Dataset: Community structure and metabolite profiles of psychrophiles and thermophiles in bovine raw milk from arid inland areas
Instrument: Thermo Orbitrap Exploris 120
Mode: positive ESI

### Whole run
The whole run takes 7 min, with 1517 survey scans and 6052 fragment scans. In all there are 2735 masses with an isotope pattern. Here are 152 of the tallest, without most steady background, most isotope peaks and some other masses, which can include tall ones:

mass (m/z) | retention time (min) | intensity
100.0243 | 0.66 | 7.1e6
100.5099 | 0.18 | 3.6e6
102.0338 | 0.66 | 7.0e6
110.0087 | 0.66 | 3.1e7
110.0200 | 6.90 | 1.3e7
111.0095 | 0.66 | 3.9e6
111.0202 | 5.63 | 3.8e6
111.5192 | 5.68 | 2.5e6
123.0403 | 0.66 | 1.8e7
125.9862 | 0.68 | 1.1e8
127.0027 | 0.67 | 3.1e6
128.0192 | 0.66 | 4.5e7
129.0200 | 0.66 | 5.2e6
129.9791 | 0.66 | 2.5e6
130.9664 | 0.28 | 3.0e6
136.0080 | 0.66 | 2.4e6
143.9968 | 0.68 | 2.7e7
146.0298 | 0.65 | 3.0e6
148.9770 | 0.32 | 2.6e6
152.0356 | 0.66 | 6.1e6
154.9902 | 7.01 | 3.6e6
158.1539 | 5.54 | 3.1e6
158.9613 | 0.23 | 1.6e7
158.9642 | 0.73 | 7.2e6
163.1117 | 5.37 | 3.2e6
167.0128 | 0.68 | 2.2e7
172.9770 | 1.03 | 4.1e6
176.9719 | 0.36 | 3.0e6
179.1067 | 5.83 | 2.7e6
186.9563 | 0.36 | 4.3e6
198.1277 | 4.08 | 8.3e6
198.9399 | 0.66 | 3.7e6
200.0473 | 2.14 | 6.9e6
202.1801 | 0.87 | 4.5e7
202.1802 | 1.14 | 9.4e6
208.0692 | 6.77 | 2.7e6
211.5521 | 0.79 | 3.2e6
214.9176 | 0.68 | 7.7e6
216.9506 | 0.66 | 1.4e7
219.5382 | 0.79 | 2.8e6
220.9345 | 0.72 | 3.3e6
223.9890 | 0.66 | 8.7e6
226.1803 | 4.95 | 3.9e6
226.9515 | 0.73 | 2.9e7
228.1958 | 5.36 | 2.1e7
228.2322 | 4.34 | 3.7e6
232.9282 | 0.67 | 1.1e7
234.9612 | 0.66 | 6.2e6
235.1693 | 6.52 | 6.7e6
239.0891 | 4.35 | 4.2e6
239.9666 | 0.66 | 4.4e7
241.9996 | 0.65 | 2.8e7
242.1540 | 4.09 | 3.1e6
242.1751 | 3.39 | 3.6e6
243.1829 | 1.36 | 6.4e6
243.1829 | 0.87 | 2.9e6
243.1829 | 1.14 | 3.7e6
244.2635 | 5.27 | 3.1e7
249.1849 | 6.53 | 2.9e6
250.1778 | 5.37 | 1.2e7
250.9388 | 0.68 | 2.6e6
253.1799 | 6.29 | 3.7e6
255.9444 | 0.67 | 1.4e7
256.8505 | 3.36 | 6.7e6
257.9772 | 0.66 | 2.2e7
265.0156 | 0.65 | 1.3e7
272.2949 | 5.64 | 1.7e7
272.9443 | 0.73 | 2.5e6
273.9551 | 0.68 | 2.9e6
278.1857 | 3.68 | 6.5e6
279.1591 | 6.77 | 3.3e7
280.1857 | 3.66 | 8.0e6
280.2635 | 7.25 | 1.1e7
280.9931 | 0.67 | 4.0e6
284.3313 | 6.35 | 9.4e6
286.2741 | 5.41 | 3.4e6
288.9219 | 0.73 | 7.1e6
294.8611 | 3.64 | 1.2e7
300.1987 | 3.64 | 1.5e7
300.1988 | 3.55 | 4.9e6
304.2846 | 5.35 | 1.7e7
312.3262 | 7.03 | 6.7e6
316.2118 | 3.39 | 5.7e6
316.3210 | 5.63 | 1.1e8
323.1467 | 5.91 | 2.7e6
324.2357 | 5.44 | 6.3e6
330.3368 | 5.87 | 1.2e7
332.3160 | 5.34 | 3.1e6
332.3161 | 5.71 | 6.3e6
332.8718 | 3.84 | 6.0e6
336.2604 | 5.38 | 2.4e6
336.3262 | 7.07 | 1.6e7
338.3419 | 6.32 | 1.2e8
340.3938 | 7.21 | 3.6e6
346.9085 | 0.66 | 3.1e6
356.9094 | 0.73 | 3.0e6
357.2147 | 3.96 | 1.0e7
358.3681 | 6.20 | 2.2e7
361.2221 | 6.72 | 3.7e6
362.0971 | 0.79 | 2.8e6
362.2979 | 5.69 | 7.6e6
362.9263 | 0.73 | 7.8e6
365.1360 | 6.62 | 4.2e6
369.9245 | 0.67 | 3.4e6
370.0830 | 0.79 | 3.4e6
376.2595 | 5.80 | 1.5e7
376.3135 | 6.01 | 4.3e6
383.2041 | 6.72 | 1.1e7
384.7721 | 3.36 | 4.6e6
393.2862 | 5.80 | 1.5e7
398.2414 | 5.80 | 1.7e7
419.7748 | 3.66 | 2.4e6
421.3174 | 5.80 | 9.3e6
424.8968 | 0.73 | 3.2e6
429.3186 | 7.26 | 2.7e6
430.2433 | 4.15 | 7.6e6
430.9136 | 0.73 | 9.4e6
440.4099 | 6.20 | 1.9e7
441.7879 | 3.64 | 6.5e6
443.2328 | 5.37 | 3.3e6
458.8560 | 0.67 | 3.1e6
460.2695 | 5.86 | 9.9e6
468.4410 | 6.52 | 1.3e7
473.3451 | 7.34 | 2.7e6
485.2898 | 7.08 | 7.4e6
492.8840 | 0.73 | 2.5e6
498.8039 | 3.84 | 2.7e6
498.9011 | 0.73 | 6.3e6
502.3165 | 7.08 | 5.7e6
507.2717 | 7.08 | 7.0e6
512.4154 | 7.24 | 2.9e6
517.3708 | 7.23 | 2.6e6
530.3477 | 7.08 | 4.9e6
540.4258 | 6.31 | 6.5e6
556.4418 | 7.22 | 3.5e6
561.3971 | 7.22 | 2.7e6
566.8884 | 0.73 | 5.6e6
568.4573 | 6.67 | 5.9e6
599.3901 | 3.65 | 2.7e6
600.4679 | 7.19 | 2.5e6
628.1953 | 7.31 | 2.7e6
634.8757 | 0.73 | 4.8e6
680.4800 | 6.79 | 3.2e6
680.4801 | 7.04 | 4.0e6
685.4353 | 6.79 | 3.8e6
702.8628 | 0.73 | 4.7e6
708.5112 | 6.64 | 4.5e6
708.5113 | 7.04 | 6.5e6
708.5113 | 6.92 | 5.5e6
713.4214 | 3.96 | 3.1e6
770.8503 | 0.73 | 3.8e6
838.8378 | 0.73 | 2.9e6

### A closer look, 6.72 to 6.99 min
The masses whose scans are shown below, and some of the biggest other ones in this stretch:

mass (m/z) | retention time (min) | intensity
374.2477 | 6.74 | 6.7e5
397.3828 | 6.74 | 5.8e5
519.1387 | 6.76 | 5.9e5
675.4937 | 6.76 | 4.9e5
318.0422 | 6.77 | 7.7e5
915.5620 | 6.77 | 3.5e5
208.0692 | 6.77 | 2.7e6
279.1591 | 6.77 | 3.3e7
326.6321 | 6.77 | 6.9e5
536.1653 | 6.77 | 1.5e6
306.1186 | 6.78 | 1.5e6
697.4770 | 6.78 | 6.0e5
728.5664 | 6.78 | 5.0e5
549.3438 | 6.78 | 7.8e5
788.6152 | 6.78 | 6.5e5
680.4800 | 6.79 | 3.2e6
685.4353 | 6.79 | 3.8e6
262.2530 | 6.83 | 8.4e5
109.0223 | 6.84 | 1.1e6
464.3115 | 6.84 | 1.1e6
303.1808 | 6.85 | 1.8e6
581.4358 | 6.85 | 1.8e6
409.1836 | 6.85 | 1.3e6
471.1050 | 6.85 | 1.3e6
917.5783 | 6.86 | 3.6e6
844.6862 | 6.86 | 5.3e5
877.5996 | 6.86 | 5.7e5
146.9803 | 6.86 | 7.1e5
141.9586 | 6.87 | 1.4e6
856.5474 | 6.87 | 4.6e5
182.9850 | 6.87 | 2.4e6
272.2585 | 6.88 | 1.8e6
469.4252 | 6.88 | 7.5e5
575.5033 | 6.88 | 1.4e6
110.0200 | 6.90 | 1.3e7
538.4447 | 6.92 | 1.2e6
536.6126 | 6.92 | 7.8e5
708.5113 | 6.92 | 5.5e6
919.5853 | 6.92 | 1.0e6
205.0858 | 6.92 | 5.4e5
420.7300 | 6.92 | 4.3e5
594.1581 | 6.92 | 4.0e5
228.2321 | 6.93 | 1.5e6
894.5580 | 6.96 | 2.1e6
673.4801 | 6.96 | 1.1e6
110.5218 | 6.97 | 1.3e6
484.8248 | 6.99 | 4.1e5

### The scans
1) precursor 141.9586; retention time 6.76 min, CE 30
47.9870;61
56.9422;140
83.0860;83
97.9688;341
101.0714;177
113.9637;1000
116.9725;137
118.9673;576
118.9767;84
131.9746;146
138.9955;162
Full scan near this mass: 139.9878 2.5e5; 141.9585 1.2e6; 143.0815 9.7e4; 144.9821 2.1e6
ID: Likely inorganic or metal-containing ion. (p = 0.80)

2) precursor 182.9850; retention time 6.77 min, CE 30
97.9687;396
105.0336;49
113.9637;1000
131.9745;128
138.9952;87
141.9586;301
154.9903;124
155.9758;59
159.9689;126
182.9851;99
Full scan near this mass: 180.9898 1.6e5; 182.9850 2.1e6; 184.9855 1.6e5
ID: Likely inorganic or metal-containing ion. (p = 0.80)

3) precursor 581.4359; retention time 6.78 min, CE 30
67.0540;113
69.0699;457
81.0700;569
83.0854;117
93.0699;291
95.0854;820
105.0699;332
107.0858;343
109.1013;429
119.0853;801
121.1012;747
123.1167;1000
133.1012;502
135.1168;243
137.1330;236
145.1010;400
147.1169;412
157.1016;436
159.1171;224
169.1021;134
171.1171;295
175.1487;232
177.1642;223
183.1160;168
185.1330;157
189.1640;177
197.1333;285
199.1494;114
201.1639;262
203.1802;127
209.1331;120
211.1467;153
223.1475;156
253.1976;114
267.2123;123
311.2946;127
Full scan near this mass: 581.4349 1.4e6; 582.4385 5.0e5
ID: Likely formula C41H56O2 ([M+H]+, ion C41H57O2+). (p = 0.71).
Annotated peaks: 311.2946 = C20H39O2+; 223.1475 = C17H19+; 209.1331 = C16H17+; 203.1802 = C15H23+; 201.1639 = C15H21+; 197.1333 = C15H17+; 189.1640 = C14H21+; 185.1330 = C14H17+; 183.1160 = C14H15+; 177.1642 = C13H21+; 175.1487 = C13H19+; 171.1171 = C13H15+; 169.1021 = C13H13+; 159.1171 = C12H15+; 157.1016 = C12H13+; 147.1169 = C11H15+; 145.1010 = C11H13+; 137.1330 = C10H17+; 135.1168 = C10H15+; 133.1012 = C10H13+; 123.1167 = C9H15+; 121.1012 = C9H13+; 119.0853 = C9H11+; 109.1013 = C8H13+; 107.0858 = C8H11+; 105.0699 = C8H9+; 95.0854 = C7H11+; 93.0699 = C7H9+; 83.0854 = C6H11+; 81.0700 = C6H9+; 69.0699 = C5H9+; 67.0540 = C5H7+

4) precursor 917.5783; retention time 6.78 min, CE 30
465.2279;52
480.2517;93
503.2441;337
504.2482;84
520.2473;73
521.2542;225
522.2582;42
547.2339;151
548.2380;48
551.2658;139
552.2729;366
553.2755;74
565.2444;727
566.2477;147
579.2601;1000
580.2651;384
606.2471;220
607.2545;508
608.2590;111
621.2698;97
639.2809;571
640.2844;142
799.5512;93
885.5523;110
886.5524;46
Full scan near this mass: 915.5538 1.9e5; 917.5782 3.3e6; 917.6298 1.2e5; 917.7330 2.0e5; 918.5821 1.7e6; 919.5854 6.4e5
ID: Tentative composition C56H77N4O7+. (p = 0.54).
Structure candidates for C56H76N4O7 [M+H]+, most likely first: C=Cc1c(C)c2cc3nc(c4c5nc(cc6[nH]c(cc1[nH]2)c(C)c6CC)C(C)=C5C(=O)OC4(OC)C(=O)OC)C(CCC(=O)OCC=C(C)CCCC(C)CCCC(C)CCCC(C)C)C3C (27%); C=Cc1c2[nH]c(c1C)C=C1N=C(C(=C(O)C(=O)OC)C3=NC(=CC4=NC(=C2)C(C)=C4CC)C(C)=C3C(=O)OC)C(CCC(=O)OCC=C(C)CCCC(C)CCCC(C)CCCC(C)C)C1C (4%); other (69%)
Annotated peaks: 885.5523 = C55H73N4O6+ (loss of CH4O); 639.2809 = C36H39N4O7+; 621.2698 = C36H37N4O6+; 607.2545 = C35H35N4O6+; 579.2601 = C34H35N4O5+; 565.2444 = C33H33N4O5+; 551.2658 = C33H35N4O4+; 547.2339 = C33H31N4O4+; 520.2473 = C34H34NO4+

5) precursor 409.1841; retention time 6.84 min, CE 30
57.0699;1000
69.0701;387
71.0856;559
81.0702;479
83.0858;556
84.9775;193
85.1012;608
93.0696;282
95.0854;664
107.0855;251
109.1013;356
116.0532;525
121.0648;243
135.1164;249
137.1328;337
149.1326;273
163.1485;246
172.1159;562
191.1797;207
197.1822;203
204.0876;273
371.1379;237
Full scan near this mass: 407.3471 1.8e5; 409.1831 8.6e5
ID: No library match. No confident formula. Low-mass fragments fit 163.1485 C12H19+, 149.1326 C11H17+, 137.1328 C10H17+, 135.1164 C10H15+, 121.0648 C8H9O+, 109.1013 C8H13+, 107.0855 C8H11+, 95.0854 C7H11+, 93.0696 C7H9+, 85.1012 C6H13+, 83.0858 C6H11+, 81.0702 C6H9+, 71.0856 C5H11+, 69.0701 C5H9+, 57.0699 C4H9+.

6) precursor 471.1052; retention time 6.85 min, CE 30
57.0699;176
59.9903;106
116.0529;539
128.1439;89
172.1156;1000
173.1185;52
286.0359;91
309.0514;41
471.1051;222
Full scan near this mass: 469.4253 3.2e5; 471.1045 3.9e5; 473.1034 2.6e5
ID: Reads as aluminium adduct ion (AlC17H25O12Na+). (p = 0.61)

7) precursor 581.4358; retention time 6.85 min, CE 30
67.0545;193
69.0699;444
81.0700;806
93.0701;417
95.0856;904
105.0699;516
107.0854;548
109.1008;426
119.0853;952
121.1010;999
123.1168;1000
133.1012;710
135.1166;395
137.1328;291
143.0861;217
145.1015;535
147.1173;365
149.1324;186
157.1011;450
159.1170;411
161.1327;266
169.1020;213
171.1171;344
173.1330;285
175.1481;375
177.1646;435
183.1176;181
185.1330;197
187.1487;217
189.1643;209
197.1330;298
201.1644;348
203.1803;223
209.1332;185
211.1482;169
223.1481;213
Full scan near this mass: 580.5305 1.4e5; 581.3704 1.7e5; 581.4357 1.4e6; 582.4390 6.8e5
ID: Tentative composition C41H57O2+. (p = 0.72).
Annotated peaks: 223.1481 = C17H19+; 211.1482 = C16H19+; 209.1332 = C16H17+; 203.1803 = C15H23+; 201.1644 = C15H21+; 197.1330 = C15H17+; 189.1643 = C14H21+; 187.1487 = C14H19+; 185.1330 = C14H17+; 183.1176 = C14H15+; 177.1646 = C13H21+; 175.1481 = C13H19+; 173.1330 = C13H17+; 171.1171 = C13H15+; 169.1020 = C13H13+; 161.1327 = C12H17+; 159.1170 = C12H15+; 157.1011 = C12H13+; 149.1324 = C11H17+; 147.1173 = C11H15+; 145.1015 = C11H13+; 143.0861 = C11H11+; 137.1328 = C10H17+; 135.1166 = C10H15+; 133.1012 = C10H13+; 123.1168 = C9H15+; 121.1010 = C9H13+; 119.0853 = C9H11+; 109.1008 = C8H13+; 107.0854 = C8H11+; 105.0699 = C8H9+; 95.0856 = C7H11+; 93.0701 = C7H9+; 81.0700 = C6H9+; 69.0699 = C5H9+; 67.0545 = C5H7+

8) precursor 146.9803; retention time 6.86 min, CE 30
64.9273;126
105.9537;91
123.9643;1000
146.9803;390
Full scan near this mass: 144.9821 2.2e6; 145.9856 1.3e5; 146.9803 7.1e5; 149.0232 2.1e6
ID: Likely inorganic or metal-containing ion. (p = 0.80)

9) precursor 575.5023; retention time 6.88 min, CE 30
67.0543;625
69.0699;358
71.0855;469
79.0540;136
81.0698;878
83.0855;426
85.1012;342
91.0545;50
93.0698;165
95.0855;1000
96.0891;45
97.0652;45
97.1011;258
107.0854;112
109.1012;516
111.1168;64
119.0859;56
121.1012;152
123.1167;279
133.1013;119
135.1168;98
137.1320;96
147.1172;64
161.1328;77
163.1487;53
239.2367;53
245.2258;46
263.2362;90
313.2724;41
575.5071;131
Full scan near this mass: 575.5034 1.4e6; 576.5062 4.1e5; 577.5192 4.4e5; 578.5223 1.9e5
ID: The ion is C37H67O4+. (p = 1.00). Class: Glycerolipids.
Annotated peaks: 575.5071 = C37H67O4+ precursor; 263.2362 = C18H31O+; 245.2258 = C18H29+; 239.2367 = C16H31O+; 163.1487 = C12H19+; 161.1328 = C12H17+; 147.1172 = C11H15+; 137.1320 = C10H17+; 135.1168 = C10H15+; 133.1013 = C10H13+; 123.1167 = C9H15+; 121.1012 = C9H13+; 119.0859 = C9H11+; 111.1168 = C8H15+; 109.1012 = C8H13+; 107.0854 = C8H11+; 97.1011 = C7H13+; 97.0652 = C6H9O+; 95.0855 = C7H11+; 93.0698 = C7H9+; 91.0545 = C7H7+; 85.1012 = C6H13+; 83.0855 = C6H11+; 81.0698 = C6H9+; 79.0540 = C6H7+; 71.0855 = C5H11+; 69.0699 = C5H9+; 67.0543 = C5H7+

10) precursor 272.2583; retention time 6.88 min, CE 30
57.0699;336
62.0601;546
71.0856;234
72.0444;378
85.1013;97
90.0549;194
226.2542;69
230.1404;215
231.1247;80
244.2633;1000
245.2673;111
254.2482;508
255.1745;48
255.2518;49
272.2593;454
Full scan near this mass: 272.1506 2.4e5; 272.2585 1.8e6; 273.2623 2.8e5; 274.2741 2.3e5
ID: Fragments are those of a N-acylethanolamine. Mass fits NAE 14:0, C16H33NO2, as [M+H]+. The spectrum gives chain length, not branching or attachment site.
Annotated peaks: 272.2593 = C16H34NO2+ precursor; 254.2482 = C16H32NO+ (loss of H2O); 244.2633 = C15H34NO+ (loss of CO); 90.0549 = C3H8NO2+ (loss of C13H26); 85.1013 = C6H13+ (loss of C10H21NO2); 72.0444 = C3H6NO+; 71.0856 = C5H11+; 62.0601 = C2H8NO+; 57.0699 = C4H9+

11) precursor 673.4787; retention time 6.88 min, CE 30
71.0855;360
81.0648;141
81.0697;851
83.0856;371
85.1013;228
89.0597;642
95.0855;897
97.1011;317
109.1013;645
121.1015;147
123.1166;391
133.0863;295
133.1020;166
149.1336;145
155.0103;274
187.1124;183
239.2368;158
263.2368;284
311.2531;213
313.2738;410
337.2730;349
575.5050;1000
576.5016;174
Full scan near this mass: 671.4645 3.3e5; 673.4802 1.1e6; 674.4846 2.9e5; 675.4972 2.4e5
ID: Likely formula C37H69O8P ([M+H]+, ion C37H70O8P+). (p = 0.97). Class: Glycerophospholipids.
Annotated peaks: 575.5050 = C37H67O4+ (loss of H3PO4); 337.2730 = C21H37O3+; 313.2738 = C19H37O3+; 263.2368 = C18H31O+; 239.2368 = C16H31O+; 187.1124 = C13H15O+; 155.0103 = C3H8O5P+; 133.1020 = C10H13+; 123.1166 = C9H15+; 121.1015 = C9H13+; 109.1013 = C8H13+; 97.1011 = C7H13+; 95.0855 = C7H11+; 85.1013 = C6H13+; 83.0856 = C6H11+; 81.0697 = C6H9+; 71.0855 = C5H11+

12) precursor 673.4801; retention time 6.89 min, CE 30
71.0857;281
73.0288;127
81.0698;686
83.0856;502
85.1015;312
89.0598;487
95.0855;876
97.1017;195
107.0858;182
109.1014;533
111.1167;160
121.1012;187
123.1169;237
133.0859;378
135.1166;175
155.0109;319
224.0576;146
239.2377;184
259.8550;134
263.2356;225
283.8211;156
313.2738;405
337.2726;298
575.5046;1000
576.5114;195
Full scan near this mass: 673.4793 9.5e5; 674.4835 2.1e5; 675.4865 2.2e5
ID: Likely formula C37H69O8P ([M+H]+, ion C37H70O8P+). (p = 0.97). Class: Glycerophospholipids.
Annotated peaks: 576.5114 = C37H68O4+•; 575.5046 = C37H67O4+ (loss of H3PO4); 313.2738 = C19H37O3+; 239.2377 = C16H31O+; 155.0109 = C3H8O5P+; 135.1166 = C10H15+; 123.1169 = C9H15+; 121.1012 = C9H13+; 111.1167 = C8H15+; 109.1014 = C8H13+; 107.0858 = C8H11+; 97.1017 = C7H13+; 95.0855 = C7H11+; 85.1015 = C6H13+; 83.0856 = C6H11+; 81.0698 = C6H9+; 73.0288 = C3H5O2+; 71.0857 = C5H11+

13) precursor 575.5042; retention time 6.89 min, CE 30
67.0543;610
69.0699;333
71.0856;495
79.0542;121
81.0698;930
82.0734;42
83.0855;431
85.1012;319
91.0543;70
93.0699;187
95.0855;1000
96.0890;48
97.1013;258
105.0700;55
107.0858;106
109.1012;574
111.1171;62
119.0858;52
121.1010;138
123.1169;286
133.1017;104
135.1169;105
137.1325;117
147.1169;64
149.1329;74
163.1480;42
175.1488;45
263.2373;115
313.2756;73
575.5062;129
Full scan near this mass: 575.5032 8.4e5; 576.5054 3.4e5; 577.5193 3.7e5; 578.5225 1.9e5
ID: The ion is C37H67O4+. (p = 1.00). Class: Glycerolipids.
Annotated peaks: 575.5062 = C37H67O4+ precursor; 263.2373 = C18H31O+; 175.1488 = C13H19+; 163.1480 = C12H19+; 149.1329 = C11H17+; 147.1169 = C11H15+; 137.1325 = C10H17+; 135.1169 = C10H15+; 133.1017 = C10H13+; 123.1169 = C9H15+; 121.1010 = C9H13+; 119.0858 = C9H11+; 111.1171 = C8H15+; 109.1012 = C8H13+; 107.0858 = C8H11+; 105.0700 = C8H9+; 97.1013 = C7H13+; 95.0855 = C7H11+; 93.0699 = C7H9+; 91.0543 = C7H7+; 85.1012 = C6H13+; 83.0855 = C6H11+; 81.0698 = C6H9+; 79.0542 = C6H7+; 71.0856 = C5H11+; 69.0699 = C5H9+; 67.0543 = C5H7+

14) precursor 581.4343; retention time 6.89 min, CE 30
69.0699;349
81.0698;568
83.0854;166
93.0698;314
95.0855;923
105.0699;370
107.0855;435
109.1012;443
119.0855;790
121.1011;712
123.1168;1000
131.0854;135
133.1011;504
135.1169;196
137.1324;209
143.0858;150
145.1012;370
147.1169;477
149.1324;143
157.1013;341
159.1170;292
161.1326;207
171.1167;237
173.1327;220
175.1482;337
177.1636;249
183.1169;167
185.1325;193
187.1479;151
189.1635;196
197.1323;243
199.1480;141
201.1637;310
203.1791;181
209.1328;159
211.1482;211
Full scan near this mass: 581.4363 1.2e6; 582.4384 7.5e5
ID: Likely formula C41H56O2 ([M+H]+, ion C41H57O2+). (p = 0.72).
Annotated peaks: 211.1482 = C16H19+; 209.1328 = C16H17+; 203.1791 = C15H23+; 201.1637 = C15H21+; 199.1480 = C15H19+; 197.1323 = C15H17+; 189.1635 = C14H21+; 187.1479 = C14H19+; 185.1325 = C14H17+; 183.1169 = C14H15+; 177.1636 = C13H21+; 175.1482 = C13H19+; 173.1327 = C13H17+; 171.1167 = C13H15+; 161.1326 = C12H17+; 159.1170 = C12H15+; 157.1013 = C12H13+; 149.1324 = C11H17+; 147.1169 = C11H15+; 145.1012 = C11H13+; 143.0858 = C11H11+; 137.1324 = C10H17+; 135.1169 = C10H15+; 133.1011 = C10H13+; 131.0854 = C10H11+; 123.1168 = C9H15+; 121.1011 = C9H13+; 119.0855 = C9H11+; 109.1012 = C8H13+; 107.0855 = C8H11+; 105.0699 = C8H9+; 95.0855 = C7H11+; 93.0698 = C7H9+; 83.0854 = C6H11+; 81.0698 = C6H9+; 69.0699 = C5H9+

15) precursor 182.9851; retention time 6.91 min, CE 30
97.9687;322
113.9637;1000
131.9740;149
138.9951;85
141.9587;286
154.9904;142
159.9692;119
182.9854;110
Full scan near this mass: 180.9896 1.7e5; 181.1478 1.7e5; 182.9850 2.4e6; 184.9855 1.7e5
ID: Likely inorganic or metal-containing ion. (p = 0.80)

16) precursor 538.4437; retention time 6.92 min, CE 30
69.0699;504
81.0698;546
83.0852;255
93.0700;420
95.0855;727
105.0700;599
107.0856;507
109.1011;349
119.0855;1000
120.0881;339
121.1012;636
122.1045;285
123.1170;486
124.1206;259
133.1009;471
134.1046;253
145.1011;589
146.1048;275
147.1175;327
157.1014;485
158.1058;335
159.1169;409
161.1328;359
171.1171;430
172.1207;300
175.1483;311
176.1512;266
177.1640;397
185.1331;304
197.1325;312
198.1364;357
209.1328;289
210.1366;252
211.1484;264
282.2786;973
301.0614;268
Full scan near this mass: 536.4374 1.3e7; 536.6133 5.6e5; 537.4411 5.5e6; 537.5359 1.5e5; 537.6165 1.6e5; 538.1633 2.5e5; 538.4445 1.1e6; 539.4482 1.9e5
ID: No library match. No confident formula. Low-mass fragments fit 171.1171 C13H15+, 161.1328 C12H17+, 159.1169 C12H15+, 157.1014 C12H13+, 145.1011 C11H13+, 133.1009 C10H13+, 123.1170 C9H15+, 121.1012 C9H13+, 119.0855 C9H11+, 109.1011 C8H13+, 107.0856 C8H11+, 105.0700 C8H9+, 95.0855 C7H11+, 93.0700 C7H9+, 83.0852 C6H11+, 81.0698 C6H9+, 69.0699 C5H9+.

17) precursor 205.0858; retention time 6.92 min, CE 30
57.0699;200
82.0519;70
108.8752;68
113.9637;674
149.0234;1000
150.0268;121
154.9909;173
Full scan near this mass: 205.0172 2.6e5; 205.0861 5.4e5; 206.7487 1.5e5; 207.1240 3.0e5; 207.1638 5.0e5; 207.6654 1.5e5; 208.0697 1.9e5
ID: [M+H-H2O]+ of C12H14O4, probably Monobutyl phthalate, CCCCOC(=O)c1ccccc1C(=O)O. (p = 0.72). Class: Benzene and substituted derivatives.
Structure candidates for C12H14O4 [M+H-H2O]+, most likely first: Monobutyl phthalate, CCCCOC(=O)c1ccccc1C(=O)O (72%); other (28%)
Annotated peaks: 149.0234 = C8H5O3+ (piece *C(=O)c1ccccc1C(=O)O); 57.0699 = C4H9+ (piece *CCCC)

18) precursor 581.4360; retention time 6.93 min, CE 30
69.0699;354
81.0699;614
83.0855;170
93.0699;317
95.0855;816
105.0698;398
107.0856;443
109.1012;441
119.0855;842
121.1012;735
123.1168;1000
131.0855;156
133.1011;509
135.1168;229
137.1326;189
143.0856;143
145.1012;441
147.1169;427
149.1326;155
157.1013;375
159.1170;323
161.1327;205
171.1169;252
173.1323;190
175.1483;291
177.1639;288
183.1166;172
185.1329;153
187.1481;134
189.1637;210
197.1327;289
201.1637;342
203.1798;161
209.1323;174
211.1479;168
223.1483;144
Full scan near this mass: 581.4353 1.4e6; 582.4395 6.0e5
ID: Tentative composition C41H57O2+. (p = 0.72).
Annotated peaks: 223.1483 = C17H19+; 211.1479 = C16H19+; 209.1323 = C16H17+; 203.1798 = C15H23+; 201.1637 = C15H21+; 197.1327 = C15H17+; 189.1637 = C14H21+; 187.1481 = C14H19+; 185.1329 = C14H17+; 183.1166 = C14H15+; 177.1639 = C13H21+; 175.1483 = C13H19+; 173.1323 = C13H17+; 171.1169 = C13H15+; 161.1327 = C12H17+; 159.1170 = C12H15+; 157.1013 = C12H13+; 149.1326 = C11H17+; 147.1169 = C11H15+; 145.1012 = C11H13+; 143.0856 = C11H11+; 137.1326 = C10H17+; 135.1168 = C10H15+; 133.1011 = C10H13+; 131.0855 = C10H11+; 123.1168 = C9H15+; 121.1012 = C9H13+; 119.0855 = C9H11+; 109.1012 = C8H13+; 107.0856 = C8H11+; 105.0698 = C8H9+; 95.0855 = C7H11+; 93.0699 = C7H9+; 83.0855 = C6H11+; 81.0699 = C6H9+; 69.0699 = C5H9+

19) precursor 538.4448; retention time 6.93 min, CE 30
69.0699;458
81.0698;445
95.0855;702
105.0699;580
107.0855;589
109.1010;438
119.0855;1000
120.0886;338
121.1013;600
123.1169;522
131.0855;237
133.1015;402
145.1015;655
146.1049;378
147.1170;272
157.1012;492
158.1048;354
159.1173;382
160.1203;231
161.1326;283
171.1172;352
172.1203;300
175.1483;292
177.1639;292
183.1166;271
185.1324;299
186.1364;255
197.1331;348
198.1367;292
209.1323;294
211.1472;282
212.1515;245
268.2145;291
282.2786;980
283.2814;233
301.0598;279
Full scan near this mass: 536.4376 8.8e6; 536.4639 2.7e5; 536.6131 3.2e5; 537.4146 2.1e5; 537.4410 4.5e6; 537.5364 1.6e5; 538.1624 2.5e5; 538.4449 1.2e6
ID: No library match. No confident formula. Low-mass fragments fit 171.1172 C13H15+, 161.1326 C12H17+, 159.1173 C12H15+, 157.1012 C12H13+, 147.1170 C11H15+, 145.1015 C11H13+, 133.1015 C10H13+, 131.0855 C10H11+, 123.1169 C9H15+, 121.1013 C9H13+, 119.0855 C9H11+, 109.1010 C8H13+, 107.0855 C8H11+, 105.0699 C8H9+, 95.0855 C7H11+, 81.0698 C6H9+, 69.0699 C5H9+.

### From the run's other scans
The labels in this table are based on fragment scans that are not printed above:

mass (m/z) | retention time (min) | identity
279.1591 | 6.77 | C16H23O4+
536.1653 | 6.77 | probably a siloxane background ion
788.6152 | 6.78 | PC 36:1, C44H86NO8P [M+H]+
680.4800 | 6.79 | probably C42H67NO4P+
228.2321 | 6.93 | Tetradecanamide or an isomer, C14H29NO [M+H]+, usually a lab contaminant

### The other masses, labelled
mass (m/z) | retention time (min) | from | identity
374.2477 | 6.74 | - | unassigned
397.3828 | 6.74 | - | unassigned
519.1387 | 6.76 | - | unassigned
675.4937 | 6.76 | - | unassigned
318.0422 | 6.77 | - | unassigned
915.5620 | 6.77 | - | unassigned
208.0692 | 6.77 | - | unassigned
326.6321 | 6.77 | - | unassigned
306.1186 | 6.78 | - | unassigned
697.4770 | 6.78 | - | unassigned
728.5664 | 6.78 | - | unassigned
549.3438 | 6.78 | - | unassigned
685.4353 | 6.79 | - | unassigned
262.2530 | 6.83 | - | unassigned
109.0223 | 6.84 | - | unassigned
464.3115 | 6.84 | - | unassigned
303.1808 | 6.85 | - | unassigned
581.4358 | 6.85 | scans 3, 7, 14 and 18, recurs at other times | probably C41H56O2 [M+H]+ (perhaps background, or a peak's tail)
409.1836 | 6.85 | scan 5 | unassigned
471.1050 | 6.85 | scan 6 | probably an aluminium adduct ion
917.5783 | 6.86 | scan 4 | tentatively C56H77N4O7+
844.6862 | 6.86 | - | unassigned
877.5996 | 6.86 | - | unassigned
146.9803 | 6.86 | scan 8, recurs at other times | probably an inorganic or metal-containing ion (perhaps background, or a peak's tail)
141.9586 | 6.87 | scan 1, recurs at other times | probably an inorganic or metal-containing ion (perhaps background, or a peak's tail)
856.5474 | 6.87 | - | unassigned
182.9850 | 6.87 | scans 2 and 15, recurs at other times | probably an inorganic or metal-containing ion (perhaps background, or a peak's tail)
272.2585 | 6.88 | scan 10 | NAE 14:0, C16H33NO2 [M+H]+
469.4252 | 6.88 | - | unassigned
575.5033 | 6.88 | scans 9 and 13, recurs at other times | C37H67O4+ (perhaps background, or a peak's tail)
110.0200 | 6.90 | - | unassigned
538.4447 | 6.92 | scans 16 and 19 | unassigned
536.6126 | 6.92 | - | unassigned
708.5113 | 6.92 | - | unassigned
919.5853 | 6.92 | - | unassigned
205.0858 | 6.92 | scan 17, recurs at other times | likely Monobutyl phthalate, C12H14O4 [M+H-H2O]+, usually a lab contaminant (perhaps background, or a peak's tail)
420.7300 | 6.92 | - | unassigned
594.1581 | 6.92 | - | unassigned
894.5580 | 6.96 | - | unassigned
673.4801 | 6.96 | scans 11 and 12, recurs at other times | probably C37H69O8P [M+H]+ (perhaps background, or a peak's tail)
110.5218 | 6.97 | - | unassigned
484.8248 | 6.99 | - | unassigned